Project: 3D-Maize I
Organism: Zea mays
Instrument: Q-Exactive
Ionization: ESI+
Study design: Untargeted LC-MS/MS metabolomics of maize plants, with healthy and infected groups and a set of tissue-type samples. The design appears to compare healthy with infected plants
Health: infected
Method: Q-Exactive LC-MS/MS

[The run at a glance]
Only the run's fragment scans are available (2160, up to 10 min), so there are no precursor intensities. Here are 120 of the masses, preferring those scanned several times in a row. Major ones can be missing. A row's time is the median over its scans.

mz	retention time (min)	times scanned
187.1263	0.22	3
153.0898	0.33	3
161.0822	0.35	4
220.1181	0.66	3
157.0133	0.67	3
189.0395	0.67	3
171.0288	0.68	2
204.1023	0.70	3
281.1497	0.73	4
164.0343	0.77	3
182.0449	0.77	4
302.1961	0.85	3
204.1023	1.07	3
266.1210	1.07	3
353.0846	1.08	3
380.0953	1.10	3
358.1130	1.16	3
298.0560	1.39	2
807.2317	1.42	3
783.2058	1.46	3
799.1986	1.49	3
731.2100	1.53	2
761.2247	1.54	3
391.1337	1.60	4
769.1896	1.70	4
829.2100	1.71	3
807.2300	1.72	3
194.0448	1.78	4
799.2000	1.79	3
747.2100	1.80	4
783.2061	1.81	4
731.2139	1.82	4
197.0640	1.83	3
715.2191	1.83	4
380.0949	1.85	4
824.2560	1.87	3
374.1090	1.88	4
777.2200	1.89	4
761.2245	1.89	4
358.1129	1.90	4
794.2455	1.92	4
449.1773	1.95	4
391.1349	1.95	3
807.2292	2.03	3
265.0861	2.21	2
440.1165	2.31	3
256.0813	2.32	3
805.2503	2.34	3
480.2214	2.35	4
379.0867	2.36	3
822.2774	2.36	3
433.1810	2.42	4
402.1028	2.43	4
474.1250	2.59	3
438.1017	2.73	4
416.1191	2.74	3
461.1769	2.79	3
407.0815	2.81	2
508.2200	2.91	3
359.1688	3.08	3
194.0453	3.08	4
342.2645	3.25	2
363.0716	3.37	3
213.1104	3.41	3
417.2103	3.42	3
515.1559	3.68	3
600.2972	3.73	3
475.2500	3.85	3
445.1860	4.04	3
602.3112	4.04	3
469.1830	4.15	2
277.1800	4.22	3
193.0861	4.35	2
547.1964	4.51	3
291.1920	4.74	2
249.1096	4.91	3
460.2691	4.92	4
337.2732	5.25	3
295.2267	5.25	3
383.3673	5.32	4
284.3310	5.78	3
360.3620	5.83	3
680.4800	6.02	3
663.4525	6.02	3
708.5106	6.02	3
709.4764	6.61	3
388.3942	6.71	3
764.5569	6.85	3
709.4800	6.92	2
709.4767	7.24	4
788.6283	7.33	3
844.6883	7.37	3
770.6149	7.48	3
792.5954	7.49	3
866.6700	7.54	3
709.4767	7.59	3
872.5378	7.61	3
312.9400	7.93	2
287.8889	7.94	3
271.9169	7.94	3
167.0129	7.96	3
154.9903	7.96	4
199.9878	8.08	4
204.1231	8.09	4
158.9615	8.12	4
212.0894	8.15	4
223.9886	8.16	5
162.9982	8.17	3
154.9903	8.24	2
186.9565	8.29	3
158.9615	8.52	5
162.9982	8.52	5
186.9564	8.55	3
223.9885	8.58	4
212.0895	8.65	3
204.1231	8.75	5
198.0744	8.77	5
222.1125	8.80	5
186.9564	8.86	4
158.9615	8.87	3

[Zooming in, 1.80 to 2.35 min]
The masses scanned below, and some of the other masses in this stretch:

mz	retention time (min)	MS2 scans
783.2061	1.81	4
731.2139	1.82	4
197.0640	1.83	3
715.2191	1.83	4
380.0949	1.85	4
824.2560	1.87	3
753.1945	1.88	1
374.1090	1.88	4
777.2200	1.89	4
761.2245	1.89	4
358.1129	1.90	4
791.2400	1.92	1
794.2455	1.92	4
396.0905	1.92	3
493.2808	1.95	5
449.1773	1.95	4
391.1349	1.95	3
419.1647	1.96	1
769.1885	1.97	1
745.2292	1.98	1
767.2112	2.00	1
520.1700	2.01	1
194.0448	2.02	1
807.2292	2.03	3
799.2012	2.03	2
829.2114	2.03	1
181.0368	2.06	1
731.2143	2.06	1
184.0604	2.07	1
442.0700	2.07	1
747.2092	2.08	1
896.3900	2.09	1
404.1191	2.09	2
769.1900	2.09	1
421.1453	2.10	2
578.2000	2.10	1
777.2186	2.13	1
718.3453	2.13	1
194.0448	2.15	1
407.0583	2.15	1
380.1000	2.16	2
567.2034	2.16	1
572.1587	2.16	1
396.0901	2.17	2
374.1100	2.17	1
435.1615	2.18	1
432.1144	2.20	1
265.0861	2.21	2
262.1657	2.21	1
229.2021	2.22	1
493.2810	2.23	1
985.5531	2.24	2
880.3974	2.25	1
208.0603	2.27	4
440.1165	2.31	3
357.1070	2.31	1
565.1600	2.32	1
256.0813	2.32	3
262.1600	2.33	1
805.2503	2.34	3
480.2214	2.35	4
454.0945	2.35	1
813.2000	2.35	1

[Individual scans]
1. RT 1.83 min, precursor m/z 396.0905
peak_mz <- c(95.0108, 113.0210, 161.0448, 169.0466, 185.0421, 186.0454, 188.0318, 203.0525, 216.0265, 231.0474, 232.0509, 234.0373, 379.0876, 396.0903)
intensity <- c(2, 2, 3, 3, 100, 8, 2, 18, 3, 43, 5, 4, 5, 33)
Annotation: Likely DIMBOA + O-Hex, COc1ccc2c(c1)OC(OC1OC(CO)C(O)C(O)C1O)C(=O)N2O or a close isomer (C15H19NO10, [M+Na]+). Estimated probability 0.85.
Fragment ions:
- 185.0421 C6H10NaO5+
- 203.0525 C6H12NaO6+
- 231.0474 C7H12NaO7+
- 396.0903 C15H19NNaO10+ (precursor)

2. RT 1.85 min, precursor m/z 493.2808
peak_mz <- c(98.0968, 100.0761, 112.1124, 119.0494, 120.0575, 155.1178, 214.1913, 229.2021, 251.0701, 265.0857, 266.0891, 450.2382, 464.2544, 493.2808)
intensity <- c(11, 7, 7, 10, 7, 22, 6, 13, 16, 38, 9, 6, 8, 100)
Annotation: Tentatively O=C1C2c3cc(ccc3OC2c2ccc(O)cc2)C2CC(O)=NCCCN1CCCCNCCCN2 or a related isomer (C28H36N4O4, [M+H]+). Estimated probability 0.52. Likely class: 2-arylbenzofuran flavonoids.
Fragment ions:
- 98.0968 C6H12N+
- 100.0761 C5H10NO+
- 112.1124 C7H14N+
- 119.0494 C8H7O+
- 120.0575 C8H8O+•
- 155.1178 C8H15N2O+
- 214.1913 C11H24N3O+
- 229.2021 C11H25N4O+
- 251.0701 C16H11O3+
- 450.2382 C26H32N3O4+
- 464.2544 C27H34N3O4+
- 493.2808 C28H37N4O4+ (precursor)
Ranked candidates for C28H36N4O4 [M+H]+:
- O=C1C2c3cc(ccc3OC2c2ccc(O)cc2)C2CC(O)=NCCCN1CCCCNCCCN2: 35%
- O=C1CC2NCCCNCCCCN(CCCN1)C(=O)C=Cc1ccc(O)c(c1)Oc1ccc2cc1: 12%
- O=C1CC2NCCCNCCCCN(CCCN1)C(=O)C1c3c(cccc32)OC1c1ccc(O)cc1: 11%
- O=C1CC2NCCCCNCCCN(CCCN1)C(=O)C1c3cc2ccc3OC1c1ccc(O)cc1: 6%
- not listed: 36%

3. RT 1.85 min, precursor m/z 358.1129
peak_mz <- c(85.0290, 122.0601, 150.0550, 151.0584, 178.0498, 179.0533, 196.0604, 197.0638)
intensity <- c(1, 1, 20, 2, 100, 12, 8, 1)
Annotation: Likely HMBOA + O-Hex, COc1ccc2c(c1)OC(OC1OC(CO)C(O)C(O)C1O)C(=O)N2 or a close isomer (C15H19NO9, [M+H]+). Estimated probability 0.75.
Fragment ions:
- 150.0550 C8H8NO2+
- 178.0498 C9H8NO3+
- 196.0604 C9H10NO4+

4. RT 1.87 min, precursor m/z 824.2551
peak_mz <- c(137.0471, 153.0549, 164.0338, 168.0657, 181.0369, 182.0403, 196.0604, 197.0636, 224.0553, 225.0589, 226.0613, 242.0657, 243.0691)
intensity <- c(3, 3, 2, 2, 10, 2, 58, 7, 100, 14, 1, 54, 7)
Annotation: Ion C32H46N3O22+, likely [2M+NH4]+ of C16H21NO11; structure open. Another ion of the same compound would help confirm this. Estimated probability 0.76.
Fragment ions:
- 181.0369 C8H7NO4+•
- 196.0604 C9H10NO4+
- 224.0553 C10H10NO5+
- 242.0657 C10H12NO6+

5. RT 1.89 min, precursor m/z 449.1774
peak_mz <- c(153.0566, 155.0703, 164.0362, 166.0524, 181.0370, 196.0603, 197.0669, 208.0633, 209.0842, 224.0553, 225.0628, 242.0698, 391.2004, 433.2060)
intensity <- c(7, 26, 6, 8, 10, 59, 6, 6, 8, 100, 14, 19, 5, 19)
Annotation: Ion C18H29N2O11+, likely [M+NH4]+ of C18H25NO11; structure open. Estimated probability 0.82.
Fragment ions:
- 155.0703 C8H11O3+
- 196.0603 C9H10NO4+
- 197.0669 C6H13O7+
- 224.0553 C10H10NO5+
- 225.0628 C7H13O8+
- 242.0698 C13H10N2O3+•

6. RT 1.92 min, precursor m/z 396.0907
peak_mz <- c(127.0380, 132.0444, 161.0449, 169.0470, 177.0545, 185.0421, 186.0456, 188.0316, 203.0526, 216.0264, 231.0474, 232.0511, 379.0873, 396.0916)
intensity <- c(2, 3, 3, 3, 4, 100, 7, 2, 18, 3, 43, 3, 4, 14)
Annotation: Likely DIMBOA + O-Hex, COc1ccc2c(c1)OC(OC1OC(CO)C(O)C(O)C1O)C(=O)N2O or a close isomer (C15H19NO10, [M+Na]+). Estimated probability 0.85.
Fragment ions:
- 185.0421 C6H10NaO5+
- 203.0526 C6H12NaO6+
- 231.0474 C7H12NaO7+
- 396.0916 C15H19NNaO10+ (precursor)

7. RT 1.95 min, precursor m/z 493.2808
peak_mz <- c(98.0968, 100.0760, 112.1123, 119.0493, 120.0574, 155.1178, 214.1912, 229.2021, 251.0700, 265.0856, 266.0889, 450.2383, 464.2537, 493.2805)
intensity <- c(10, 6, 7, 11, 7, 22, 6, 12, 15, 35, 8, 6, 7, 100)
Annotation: Tentatively O=C1C2c3cc(ccc3OC2c2ccc(O)cc2)C2CC(O)=NCCCN1CCCCNCCCN2 or a related isomer (C28H36N4O4, [M+H]+). Estimated probability 0.52. Likely class: 2-arylbenzofuran flavonoids.
Fragment ions:
- 98.0968 C6H12N+
- 100.0760 C5H10NO+
- 112.1123 C7H14N+
- 119.0493 C8H7O+
- 120.0574 C8H8O+•
- 155.1178 C8H15N2O+
- 214.1912 C11H24N3O+
- 229.2021 C11H25N4O+
- 450.2383 C26H32N3O4+
- 464.2537 C27H34N3O4+
- 493.2805 C28H37N4O4+ (precursor)
Ranked candidates for C28H36N4O4 [M+H]+:
- O=C1C2c3cc(ccc3OC2c2ccc(O)cc2)C2CC(O)=NCCCN1CCCCNCCCN2: 35%
- O=C1CC2NCCCNCCCCN(CCCN1)C(=O)C=Cc1ccc(O)c(c1)Oc1ccc2cc1: 12%
- O=C1CC2NCCCNCCCCN(CCCN1)C(=O)C1c3c(cccc32)OC1c1ccc(O)cc1: 11%
- O=C1CC2NCCCCNCCCN(CCCN1)C(=O)C1c3cc2ccc3OC1c1ccc(O)cc1: 6%
- not listed: 36%

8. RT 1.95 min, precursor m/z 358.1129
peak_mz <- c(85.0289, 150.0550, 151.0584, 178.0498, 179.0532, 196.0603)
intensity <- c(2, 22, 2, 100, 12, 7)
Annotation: Likely HMBOA + O-Hex, COc1ccc2c(c1)OC(OC1OC(CO)C(O)C(O)C1O)C(=O)N2 or a close isomer (C15H19NO9, [M+H]+). Estimated probability 0.75.
Fragment ions:
- 150.0550 C8H8NO2+
- 178.0498 C9H8NO3+
- 196.0603 C9H10NO4+

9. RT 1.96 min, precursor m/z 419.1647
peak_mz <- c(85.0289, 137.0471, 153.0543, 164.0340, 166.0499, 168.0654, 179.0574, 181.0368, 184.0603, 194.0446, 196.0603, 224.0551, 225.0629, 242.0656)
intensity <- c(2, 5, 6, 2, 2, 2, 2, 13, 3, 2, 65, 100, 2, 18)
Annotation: Ion C17H27N2O10+, likely [M+NH4]+ of C17H23NO10; structure open. Estimated probability 0.98.
Fragment ions:
- 153.0543 C8H9O3+
- 181.0368 C8H7NO4+•
- 196.0603 C9H10NO4+
- 224.0551 C10H10NO5+
- 242.0656 C10H12NO6+

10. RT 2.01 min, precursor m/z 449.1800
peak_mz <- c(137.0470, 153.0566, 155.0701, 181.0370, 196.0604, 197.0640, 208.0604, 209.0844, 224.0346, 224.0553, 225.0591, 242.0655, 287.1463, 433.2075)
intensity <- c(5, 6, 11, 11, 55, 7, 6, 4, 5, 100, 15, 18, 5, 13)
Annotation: Ion C18H29N2O11+, likely [M+NH4]+ of C18H25NO11; structure open. Estimated probability 0.73.
Fragment ions:
- 155.0701 C8H11O3+
- 181.0370 C8H7NO4+•
- 196.0604 C9H10NO4+
- 208.0604 C10H10NO4+
- 224.0553 C10H10NO5+
- 242.0655 C10H12NO6+
- 287.1463 C9H23N2O8+

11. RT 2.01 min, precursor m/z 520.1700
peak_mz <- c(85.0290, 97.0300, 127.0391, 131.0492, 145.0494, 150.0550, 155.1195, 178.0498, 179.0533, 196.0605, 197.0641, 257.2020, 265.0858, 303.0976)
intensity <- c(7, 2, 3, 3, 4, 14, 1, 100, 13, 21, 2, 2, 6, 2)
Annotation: The ion is C21H30NO14+. Estimated probability 1.00.
Fragment ions:
- 85.0290 C4H5O2+
- 150.0550 C8H8NO2+
- 178.0498 C9H8NO3+
- 196.0605 C9H10NO4+
- 265.0858 C17H13O3+

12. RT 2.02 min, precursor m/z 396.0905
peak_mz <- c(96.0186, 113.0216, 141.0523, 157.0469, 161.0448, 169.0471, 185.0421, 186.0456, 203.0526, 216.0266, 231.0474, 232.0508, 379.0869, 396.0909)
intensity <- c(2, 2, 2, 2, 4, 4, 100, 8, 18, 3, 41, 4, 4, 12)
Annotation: Likely DIMBOA + O-Hex, COc1ccc2c(c1)OC(OC1OC(CO)C(O)C(O)C1O)C(=O)N2O or a close isomer (C15H19NO10, [M+Na]+). Estimated probability 0.86.
Fragment ions:
- 161.0448 C6H9O5+
- 185.0421 C6H10NaO5+
- 203.0526 C6H12NaO6+
- 231.0474 C7H12NaO7+
- 396.0909 C15H19NNaO10+ (precursor)

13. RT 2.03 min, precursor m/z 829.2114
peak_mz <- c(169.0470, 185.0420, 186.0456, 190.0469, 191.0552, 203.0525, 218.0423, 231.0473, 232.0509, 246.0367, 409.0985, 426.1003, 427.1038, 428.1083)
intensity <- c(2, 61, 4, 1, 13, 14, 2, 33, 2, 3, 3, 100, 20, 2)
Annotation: Best ion formula, uncertain: C32H42N2NaO22+. Estimated probability 0.54. Likely class: Organooxygen compounds.
Fragment ions:
- 191.0552 C7H11O6+

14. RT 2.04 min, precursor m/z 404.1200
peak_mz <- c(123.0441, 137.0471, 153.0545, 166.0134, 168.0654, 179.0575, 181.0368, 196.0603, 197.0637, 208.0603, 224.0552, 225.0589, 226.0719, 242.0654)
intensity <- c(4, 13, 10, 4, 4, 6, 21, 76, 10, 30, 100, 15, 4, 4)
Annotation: Tentatively COc1ccc2c(c1OC)OC(OC1OC(CO)C(O)C(O)C1O)C(=O)N2O or a related isomer (C16H21NO11, [M+H]+). Estimated probability 0.58. Likely class: Organooxygen compounds.
Fragment ions:
- 137.0471 C7H7NO2+•
- 153.0545 C8H9O3+
- 181.0368 C8H7NO4+•
- 196.0603 C9H10NO4+
- 208.0603 C10H10NO4+
- 224.0552 C10H10NO5+
- 242.0654 C10H12NO6+

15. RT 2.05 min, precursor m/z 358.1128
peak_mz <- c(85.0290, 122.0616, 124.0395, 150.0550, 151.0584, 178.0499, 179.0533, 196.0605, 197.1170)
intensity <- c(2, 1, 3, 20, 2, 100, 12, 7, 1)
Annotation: Likely HMBOA + O-Hex, COc1ccc2c(c1)OC(OC1OC(CO)C(O)C(O)C1O)C(=O)N2 or a close isomer (C15H19NO9, [M+H]+). Estimated probability 0.75.
Fragment ions:
- 150.0550 C8H8NO2+
- 178.0499 C9H8NO3+
- 196.0605 C9H10NO4+

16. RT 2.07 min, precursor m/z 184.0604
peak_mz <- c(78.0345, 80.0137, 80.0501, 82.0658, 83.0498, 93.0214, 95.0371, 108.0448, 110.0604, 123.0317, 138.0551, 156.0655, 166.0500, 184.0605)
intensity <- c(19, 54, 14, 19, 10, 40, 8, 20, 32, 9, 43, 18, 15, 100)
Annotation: Ion C8H10NO4+, likely [M+H]+ of C8H9NO4; structure open. Estimated probability 0.99. Likely class: Pyridines and derivatives.
Fragment ions:
- 78.0345 C5H4N+
- 80.0137 C4H2NO+
- 80.0501 C5H6N+
- 82.0658 C5H8N+
- 83.0498 C5H7O+
- 93.0214 C5H3NO+•
- 95.0371 C5H5NO+•
- 108.0448 C6H6NO+
- 110.0604 C6H8NO+
- 123.0317 C6H5NO2+•
- 138.0551 C7H8NO2+
- 156.0655 C7H10NO3+
- 166.0500 C8H8NO3+
- 184.0605 C8H10NO4+ (precursor)
Ranked candidates for C8H9NO4 [M+H]+:
- 3,6-dimethoxypyridine-2-carboxylic acid, COc1ccc(OC)c(C(=O)O)n1: 11%
- not listed: 89%

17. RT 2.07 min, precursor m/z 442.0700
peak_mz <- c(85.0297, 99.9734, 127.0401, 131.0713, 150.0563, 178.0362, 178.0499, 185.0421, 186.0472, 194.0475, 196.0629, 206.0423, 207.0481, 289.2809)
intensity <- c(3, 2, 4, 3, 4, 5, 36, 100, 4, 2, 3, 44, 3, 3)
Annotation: Formula candidates: C20H16N3O7S+ 0.19.

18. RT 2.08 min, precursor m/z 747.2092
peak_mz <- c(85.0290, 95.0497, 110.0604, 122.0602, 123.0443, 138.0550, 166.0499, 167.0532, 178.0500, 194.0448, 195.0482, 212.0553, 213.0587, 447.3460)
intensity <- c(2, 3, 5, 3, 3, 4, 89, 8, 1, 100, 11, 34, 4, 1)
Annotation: Best ion formula, uncertain: C30H39N2O20+. Estimated probability 0.88. Likely class: Organooxygen compounds.
Fragment ions:
- 110.0604 C6H8NO+
- 138.0550 C7H8NO2+
- 166.0499 C8H8NO3+
- 194.0448 C9H8NO4+
- 212.0553 C9H10NO5+

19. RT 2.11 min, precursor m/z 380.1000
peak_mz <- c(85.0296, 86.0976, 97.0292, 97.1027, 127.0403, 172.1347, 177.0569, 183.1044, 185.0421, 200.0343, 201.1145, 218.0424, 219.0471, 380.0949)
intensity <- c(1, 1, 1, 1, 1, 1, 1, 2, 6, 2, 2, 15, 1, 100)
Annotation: Small ions: 86.0976 C5H12N+, 85.0296 C4H5O2+. Formula candidates: C14H22NO9S+ 0.30.

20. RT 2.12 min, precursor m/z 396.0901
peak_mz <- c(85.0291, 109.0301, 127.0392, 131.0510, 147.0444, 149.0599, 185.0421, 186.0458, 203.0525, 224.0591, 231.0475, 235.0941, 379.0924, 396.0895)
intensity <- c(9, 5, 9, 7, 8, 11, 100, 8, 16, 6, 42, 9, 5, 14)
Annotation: Tentatively DIMBOA + O-Hex, COc1ccc2c(c1)OC(OC1OC(CO)C(O)C(O)C1O)C(=O)N2O or a related isomer (C15H19NO10, [M+Na]+). This scan alone may not settle the call. Estimated probability 0.66.
Fragment ions:
- 85.0291 C4H5O2+
- 127.0392 C6H7O3+
- 147.0444 C9H7O2+
- 149.0599 C9H9O2+
- 185.0421 C6H10NaO5+
- 203.0525 C6H12NaO6+
- 231.0475 C7H12NaO7+
- 235.0941 C11H16NaO4+
- 396.0895 C15H19NNaO10+ (precursor)

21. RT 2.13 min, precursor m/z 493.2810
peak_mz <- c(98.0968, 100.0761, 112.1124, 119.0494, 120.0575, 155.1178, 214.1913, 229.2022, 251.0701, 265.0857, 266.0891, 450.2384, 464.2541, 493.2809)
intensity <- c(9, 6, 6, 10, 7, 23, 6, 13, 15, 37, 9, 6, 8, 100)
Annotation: Tentatively O=C1C2c3cc(ccc3OC2c2ccc(O)cc2)C2CC(O)=NCCCN1CCCCNCCCN2 or a related isomer (C28H36N4O4, [M+H]+). Estimated probability 0.52. Likely class: 2-arylbenzofuran flavonoids.
Fragment ions:
- 98.0968 C6H12N+
- 100.0761 C5H10NO+
- 112.1124 C7H14N+
- 119.0494 C8H7O+
- 120.0575 C8H8O+•
- 155.1178 C8H15N2O+
- 214.1913 C11H24N3O+
- 229.2022 C11H25N4O+
- 450.2384 C26H32N3O4+
- 464.2541 C27H34N3O4+
- 493.2809 C28H37N4O4+ (precursor)
Ranked candidates for C28H36N4O4 [M+H]+:
- O=C1C2c3cc(ccc3OC2c2ccc(O)cc2)C2CC(O)=NCCCN1CCCCNCCCN2: 35%
- O=C1CC2NCCCNCCCCN(CCCN1)C(=O)C=Cc1ccc(O)c(c1)Oc1ccc2cc1: 12%
- O=C1CC2NCCCNCCCCN(CCCN1)C(=O)C1c3c(cccc32)OC1c1ccc(O)cc1: 11%
- O=C1CC2NCCCCNCCCN(CCCN1)C(=O)C1c3cc2ccc3OC1c1ccc(O)cc1: 6%
- not listed: 36%

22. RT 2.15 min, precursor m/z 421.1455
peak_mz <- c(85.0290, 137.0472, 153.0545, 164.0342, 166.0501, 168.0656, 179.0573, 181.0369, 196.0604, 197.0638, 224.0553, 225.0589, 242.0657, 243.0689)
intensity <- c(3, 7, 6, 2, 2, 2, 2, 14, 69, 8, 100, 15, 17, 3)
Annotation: Likely COc1ccc2c(c1OC)OC(OC1OC(CO)C(O)C(O)C1O)C(=O)N2O or a close isomer (C16H21NO11, [M+NH4]+). Estimated probability 0.72. Likely class: Organooxygen compounds.
Fragment ions:
- 153.0545 C8H9O3+
- 181.0369 C8H7NO4+•
- 196.0604 C9H10NO4+
- 224.0553 C10H10NO5+
- 242.0657 C10H12NO6+

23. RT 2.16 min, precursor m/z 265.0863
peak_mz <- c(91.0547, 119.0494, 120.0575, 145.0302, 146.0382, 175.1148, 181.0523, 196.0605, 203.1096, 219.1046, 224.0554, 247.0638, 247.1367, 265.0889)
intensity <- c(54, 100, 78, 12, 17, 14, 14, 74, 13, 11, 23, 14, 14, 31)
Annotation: The ion is C17H13O3+. This scan alone may not settle the call.

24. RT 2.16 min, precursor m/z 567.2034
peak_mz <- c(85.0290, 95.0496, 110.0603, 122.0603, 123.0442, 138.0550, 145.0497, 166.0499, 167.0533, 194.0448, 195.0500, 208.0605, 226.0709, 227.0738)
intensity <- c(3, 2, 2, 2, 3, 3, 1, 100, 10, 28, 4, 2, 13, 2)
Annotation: Ion C22H35N2O15+, likely [M+NH4]+ of C22H31NO15; structure open. Estimated probability 0.99. Likely class: Benzoxazines.
Fragment ions:
- 166.0499 C8H8NO3+
- 194.0448 C9H8NO4+
- 226.0709 C10H12NO5+
Ranked candidates for C22H31NO15 [M+NH4]+:
- COc1ccc2c(c1)OC(OC1OC(CO)C(O)C(OC3OC(CO)C(O)C(O)C3O)C1O)C(=O)N2OC (in silico): 7%
- COc1ccc2c(c1)OC(OC1OC(COC3OC(CO)C(O)C(O)C3O)C(O)C(O)C1O)C(=O)N2OC (in silico): 5%
- COc1ccc2c(c1)OC(OC1OC(CO)C(OC3OC(CO)C(O)C(O)C3O)C(O)C1O)C(=O)N2OC (in silico): 4%
- not listed: 84%

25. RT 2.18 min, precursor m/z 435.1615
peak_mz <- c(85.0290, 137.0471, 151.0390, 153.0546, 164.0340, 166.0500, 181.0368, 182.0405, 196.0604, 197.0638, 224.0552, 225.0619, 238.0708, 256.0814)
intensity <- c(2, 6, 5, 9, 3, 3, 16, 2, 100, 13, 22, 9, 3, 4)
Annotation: Ion C17H27N2O11+, likely [M+NH4]+ of C17H23NO11; structure open. Estimated probability 0.95.
Fragment ions:
- 151.0390 C8H7O3+
- 153.0546 C8H9O3+
- 181.0368 C8H7NO4+•
- 196.0604 C9H10NO4+
- 224.0552 C10H10NO5+
- 225.0619 C7H13O8+
- 256.0814 C11H14NO6+
Ranked candidates for C17H23NO11 [M+NH4]+:
- HDM2BOA-glucoside, COc1ccc2c(c1OC)OC(OC1OC(CO)C(O)C(O)C1O)C(=O)N2OC: 48%
- not listed: 52%

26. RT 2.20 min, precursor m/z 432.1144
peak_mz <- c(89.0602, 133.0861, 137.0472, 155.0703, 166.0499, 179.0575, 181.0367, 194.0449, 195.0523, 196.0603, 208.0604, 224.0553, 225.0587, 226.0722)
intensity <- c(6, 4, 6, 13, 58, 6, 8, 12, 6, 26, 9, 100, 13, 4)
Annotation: Ion C17H22NO12+, likely [M+H]+ of C17H21NO12; structure open. Estimated probability 0.81.
Fragment ions:
- 89.0602 C4H9O2+
- 155.0703 C8H11O3+
- 166.0499 C8H8NO3+
- 194.0449 C9H8NO4+
- 196.0603 C9H10NO4+
- 208.0604 C10H10NO4+
- 224.0553 C10H10NO5+
- 226.0722 C10H12NO5+

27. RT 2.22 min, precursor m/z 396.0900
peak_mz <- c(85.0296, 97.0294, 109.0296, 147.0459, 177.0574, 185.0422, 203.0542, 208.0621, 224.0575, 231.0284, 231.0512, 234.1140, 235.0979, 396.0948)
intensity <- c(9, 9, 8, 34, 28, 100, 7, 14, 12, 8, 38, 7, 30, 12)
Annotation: DIMBOA + O-Hex, COc1ccc2c(c1)OC(OC1OC(CO)C(O)C(O)C1O)C(=O)N2O or a close isomer (C15H19NO10, [M+Na]+). Estimated probability 0.91.
Fragment ions:
- 85.0296 C4H5O2+
- 97.0294 C5H5O2+
- 109.0296 C6H5O2+
- 177.0574 C13H7N+•
- 185.0422 C6H10NaO5+
- 203.0542 C6H12NaO6+
- 208.0621 C10H10NO4+
- 224.0575 C10H10NO5+
- 231.0512 C9H11O7+
- 234.1140 C13H16NO3+
- 235.0979 C13H15O4+
- 396.0948 C15H19NNaO10+ (precursor)
Ranked candidates for C15H19NO10 [M+Na]+:
- DIMBOA + O-Hex, COc1ccc2c(c1)OC(OC1OC(CO)C(O)C(O)C1O)C(=O)N2O: 11%
- not listed: 89%

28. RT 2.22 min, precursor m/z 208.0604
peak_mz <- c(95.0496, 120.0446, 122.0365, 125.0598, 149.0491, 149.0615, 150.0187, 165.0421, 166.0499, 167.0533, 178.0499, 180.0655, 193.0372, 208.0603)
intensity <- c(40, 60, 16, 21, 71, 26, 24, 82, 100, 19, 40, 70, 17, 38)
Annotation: The ion is C10H10NO4+. This scan alone may not settle the call. Estimated probability 0.97.
Fragment ions:
- 95.0496 C6H7O+
- 120.0446 C7H6NO+
- 122.0365 C7H6O2+•
- 125.0598 C7H9O2+
- 150.0187 C7H4NO3+
- 165.0421 C8H7NO3+•
- 166.0499 C8H8NO3+
- 178.0499 C9H8NO3+
- 180.0655 C9H10NO3+
- 193.0372 C9H7NO4+•
- 208.0603 C10H10NO4+ (precursor)

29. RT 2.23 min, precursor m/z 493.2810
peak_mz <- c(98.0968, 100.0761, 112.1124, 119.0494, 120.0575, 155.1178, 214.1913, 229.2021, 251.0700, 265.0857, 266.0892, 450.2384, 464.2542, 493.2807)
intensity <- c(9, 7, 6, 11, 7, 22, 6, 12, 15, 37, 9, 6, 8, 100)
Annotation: Tentatively O=C1C2c3cc(ccc3OC2c2ccc(O)cc2)C2CC(O)=NCCCN1CCCCNCCCN2 or a related isomer (C28H36N4O4, [M+H]+). Estimated probability 0.52. Likely class: 2-arylbenzofuran flavonoids.
Fragment ions:
- 98.0968 C6H12N+
- 100.0761 C5H10NO+
- 112.1124 C7H14N+
- 119.0494 C8H7O+
- 120.0575 C8H8O+•
- 155.1178 C8H15N2O+
- 214.1913 C11H24N3O+
- 229.2021 C11H25N4O+
- 450.2384 C26H32N3O4+
- 464.2542 C27H34N3O4+
- 493.2807 C28H37N4O4+ (precursor)
Ranked candidates for C28H36N4O4 [M+H]+:
- O=C1C2c3cc(ccc3OC2c2ccc(O)cc2)C2CC(O)=NCCCN1CCCCNCCCN2: 35%
- O=C1CC2NCCCNCCCCN(CCCN1)C(=O)C=Cc1ccc(O)c(c1)Oc1ccc2cc1: 12%
- O=C1CC2NCCCNCCCCN(CCCN1)C(=O)C1c3c(cccc32)OC1c1ccc(O)cc1: 11%
- O=C1CC2NCCCCNCCCN(CCCN1)C(=O)C1c3cc2ccc3OC1c1ccc(O)cc1: 6%
- not listed: 36%

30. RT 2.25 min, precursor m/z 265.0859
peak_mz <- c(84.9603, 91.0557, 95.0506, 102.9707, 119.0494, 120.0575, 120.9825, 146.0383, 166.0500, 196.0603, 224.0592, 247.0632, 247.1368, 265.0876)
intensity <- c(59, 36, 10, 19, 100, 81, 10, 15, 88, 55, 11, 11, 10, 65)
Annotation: The ion is C17H13O3+. This scan alone may not settle the call.

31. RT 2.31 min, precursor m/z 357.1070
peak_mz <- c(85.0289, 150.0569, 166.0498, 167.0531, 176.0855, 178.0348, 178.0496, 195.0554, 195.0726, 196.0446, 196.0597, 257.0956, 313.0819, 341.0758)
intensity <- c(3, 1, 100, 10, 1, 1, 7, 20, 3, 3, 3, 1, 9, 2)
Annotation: Losses from the precursor: C6H10O5 to 195.0554. Formula candidates: C16H16F3N2O4+ 0.13.

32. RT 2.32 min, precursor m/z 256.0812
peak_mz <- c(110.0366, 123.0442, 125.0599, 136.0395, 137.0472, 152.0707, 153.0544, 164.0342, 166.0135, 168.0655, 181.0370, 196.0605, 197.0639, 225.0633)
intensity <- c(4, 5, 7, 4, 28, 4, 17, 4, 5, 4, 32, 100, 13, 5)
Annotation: The ion is C11H14NO6+. Estimated probability 0.98.
Fragment ions:
- 123.0442 C7H7O2+
- 125.0599 C7H9O2+
- 137.0472 C7H7NO2+•
- 153.0544 C8H9O3+
- 166.0135 C7H4NO4+
- 168.0655 C8H10NO3+
- 181.0370 C8H7NO4+•
- 196.0605 C9H10NO4+

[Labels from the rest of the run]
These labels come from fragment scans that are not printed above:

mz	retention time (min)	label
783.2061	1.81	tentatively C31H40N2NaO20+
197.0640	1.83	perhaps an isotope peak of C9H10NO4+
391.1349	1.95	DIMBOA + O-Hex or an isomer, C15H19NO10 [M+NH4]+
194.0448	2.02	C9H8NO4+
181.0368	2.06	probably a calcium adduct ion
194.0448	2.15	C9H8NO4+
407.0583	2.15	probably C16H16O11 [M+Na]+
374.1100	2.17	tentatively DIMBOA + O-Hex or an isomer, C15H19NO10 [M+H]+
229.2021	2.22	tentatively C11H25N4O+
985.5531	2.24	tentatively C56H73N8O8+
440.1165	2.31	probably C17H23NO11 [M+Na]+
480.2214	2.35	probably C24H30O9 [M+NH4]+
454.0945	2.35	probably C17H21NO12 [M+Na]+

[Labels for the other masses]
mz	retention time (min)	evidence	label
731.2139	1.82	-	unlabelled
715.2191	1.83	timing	probably [2M+H]+ of the molecule that gives 358.1129 (likely HMBOA + O-Hex or an isomer)
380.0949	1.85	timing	probably [M+Na]+ of the molecule that gives 358.1129 (likely HMBOA + O-Hex or an isomer)
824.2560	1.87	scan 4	probably C16H21NO11 [2M+NH4]+
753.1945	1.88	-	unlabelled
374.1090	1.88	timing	probably [M+H]+ of the molecule that gives 391.1349 (DIMBOA + O-Hex or an isomer)
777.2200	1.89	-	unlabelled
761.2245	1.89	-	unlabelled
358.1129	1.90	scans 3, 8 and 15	likely HMBOA + O-Hex or an isomer, C15H19NO9 [M+H]+
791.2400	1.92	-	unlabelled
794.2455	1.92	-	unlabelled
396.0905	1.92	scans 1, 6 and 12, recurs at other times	likely DIMBOA + O-Hex or an isomer, C15H19NO10 [M+Na]+ (perhaps background, or a peak's tail)
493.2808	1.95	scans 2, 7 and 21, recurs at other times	tentatively O=C1C2c3cc(ccc3OC2c2ccc(O)cc2)C2CC(O)=NCCCN1CCCCNCCCN2 or an isomer, C28H36N4O4 [M+H]+ (perhaps background, or a peak's tail)
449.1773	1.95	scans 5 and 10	probably C18H25NO11 [M+NH4]+
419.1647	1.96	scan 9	probably C17H23NO10 [M+NH4]+
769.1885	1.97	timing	probably [2M+Na]+ of the molecule that gives 391.1349 (DIMBOA + O-Hex or an isomer)
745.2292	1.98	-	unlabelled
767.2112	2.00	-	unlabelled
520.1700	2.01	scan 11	C21H30NO14+
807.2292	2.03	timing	probably [2M+H]+ of the molecule that gives 404.1191 (C16H21NO11)
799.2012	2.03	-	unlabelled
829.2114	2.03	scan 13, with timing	probably [2M+Na]+ of the molecule that gives 404.1191 (C16H21NO11)
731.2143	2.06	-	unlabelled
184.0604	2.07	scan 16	probably C8H9NO4 [M+H]+
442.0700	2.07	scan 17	unlabelled
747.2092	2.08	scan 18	tentatively C30H39N2O20+
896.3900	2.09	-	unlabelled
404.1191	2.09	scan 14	tentatively COc1ccc2c(c1OC)OC(OC1OC(CO)C(O)C(O)C1O)C(=O)N2O or an isomer, C16H21NO11 [M+H]+
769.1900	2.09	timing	probably [2M+Na]+ of the molecule that gives 374.1100 (tentatively DIMBOA + O-Hex or an isomer)
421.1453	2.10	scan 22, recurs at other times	likely COc1ccc2c(c1OC)OC(OC1OC(CO)C(O)C(O)C1O)C(=O)N2O or an isomer, C16H21NO11 [M+NH4]+ (perhaps background, or a peak's tail)
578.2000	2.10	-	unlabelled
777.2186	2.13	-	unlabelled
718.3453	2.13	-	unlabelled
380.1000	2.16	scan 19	unlabelled
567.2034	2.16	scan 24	probably C22H31NO15 [M+NH4]+
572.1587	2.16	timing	probably [M+Na]+ of the molecule that gives 567.2034 (C22H31NO15)
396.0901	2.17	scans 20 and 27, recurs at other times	DIMBOA + O-Hex or an isomer, C15H19NO10 [M+Na]+ (perhaps background, or a peak's tail)
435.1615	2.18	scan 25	probably C17H23NO11 [M+NH4]+
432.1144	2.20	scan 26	probably C17H21NO12 [M+H]+
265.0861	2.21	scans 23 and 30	probably C17H13O3+
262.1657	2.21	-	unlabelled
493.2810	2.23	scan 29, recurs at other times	tentatively O=C1C2c3cc(ccc3OC2c2ccc(O)cc2)C2CC(O)=NCCCN1CCCCNCCCN2 or an isomer, C28H36N4O4 [M+H]+ (perhaps background, or a peak's tail)
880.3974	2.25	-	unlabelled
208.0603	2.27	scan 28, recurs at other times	probably C10H10NO4+ (perhaps background, or a peak's tail)
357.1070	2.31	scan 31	unlabelled
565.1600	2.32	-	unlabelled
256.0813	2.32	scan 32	C11H14NO6+
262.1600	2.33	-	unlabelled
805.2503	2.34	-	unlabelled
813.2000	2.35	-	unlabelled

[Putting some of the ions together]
- At 1.90 min, 3 masses probably come from one molecule, likely HMBOA + O-Hex or an isomer (C15H19NO9): 358.1129 [M+H]+, 380.0949 [M+Na]+ and 715.2191 [2M+H]+.
- At 1.95 min, 3 masses probably come from one molecule, DIMBOA + O-Hex or an isomer (C15H19NO10): 391.1349 [M+NH4]+, 374.1090 [M+H]+ and 769.1885 [2M+Na]+.
- At 2.09 min, 3 masses probably come from one molecule, tentatively COc1ccc2c(c1OC)OC(OC1OC(CO)C(O)C(O)C1O)C(=O)N2O or an isomer (C16H21NO11): 404.1191 [M+H]+, 807.2292 [2M+H]+ and 829.2114 [2M+Na]+.
- At 2.16 min, 2 masses probably come from one molecule, C22H31NO15: 567.2034 [M+NH4]+ and 572.1587 [M+Na]+.
- At 2.17 min, 2 masses probably come from one molecule, tentatively DIMBOA + O-Hex or an isomer (C15H19NO10): 374.1100 [M+H]+ and 769.1900 [2M+Na]+.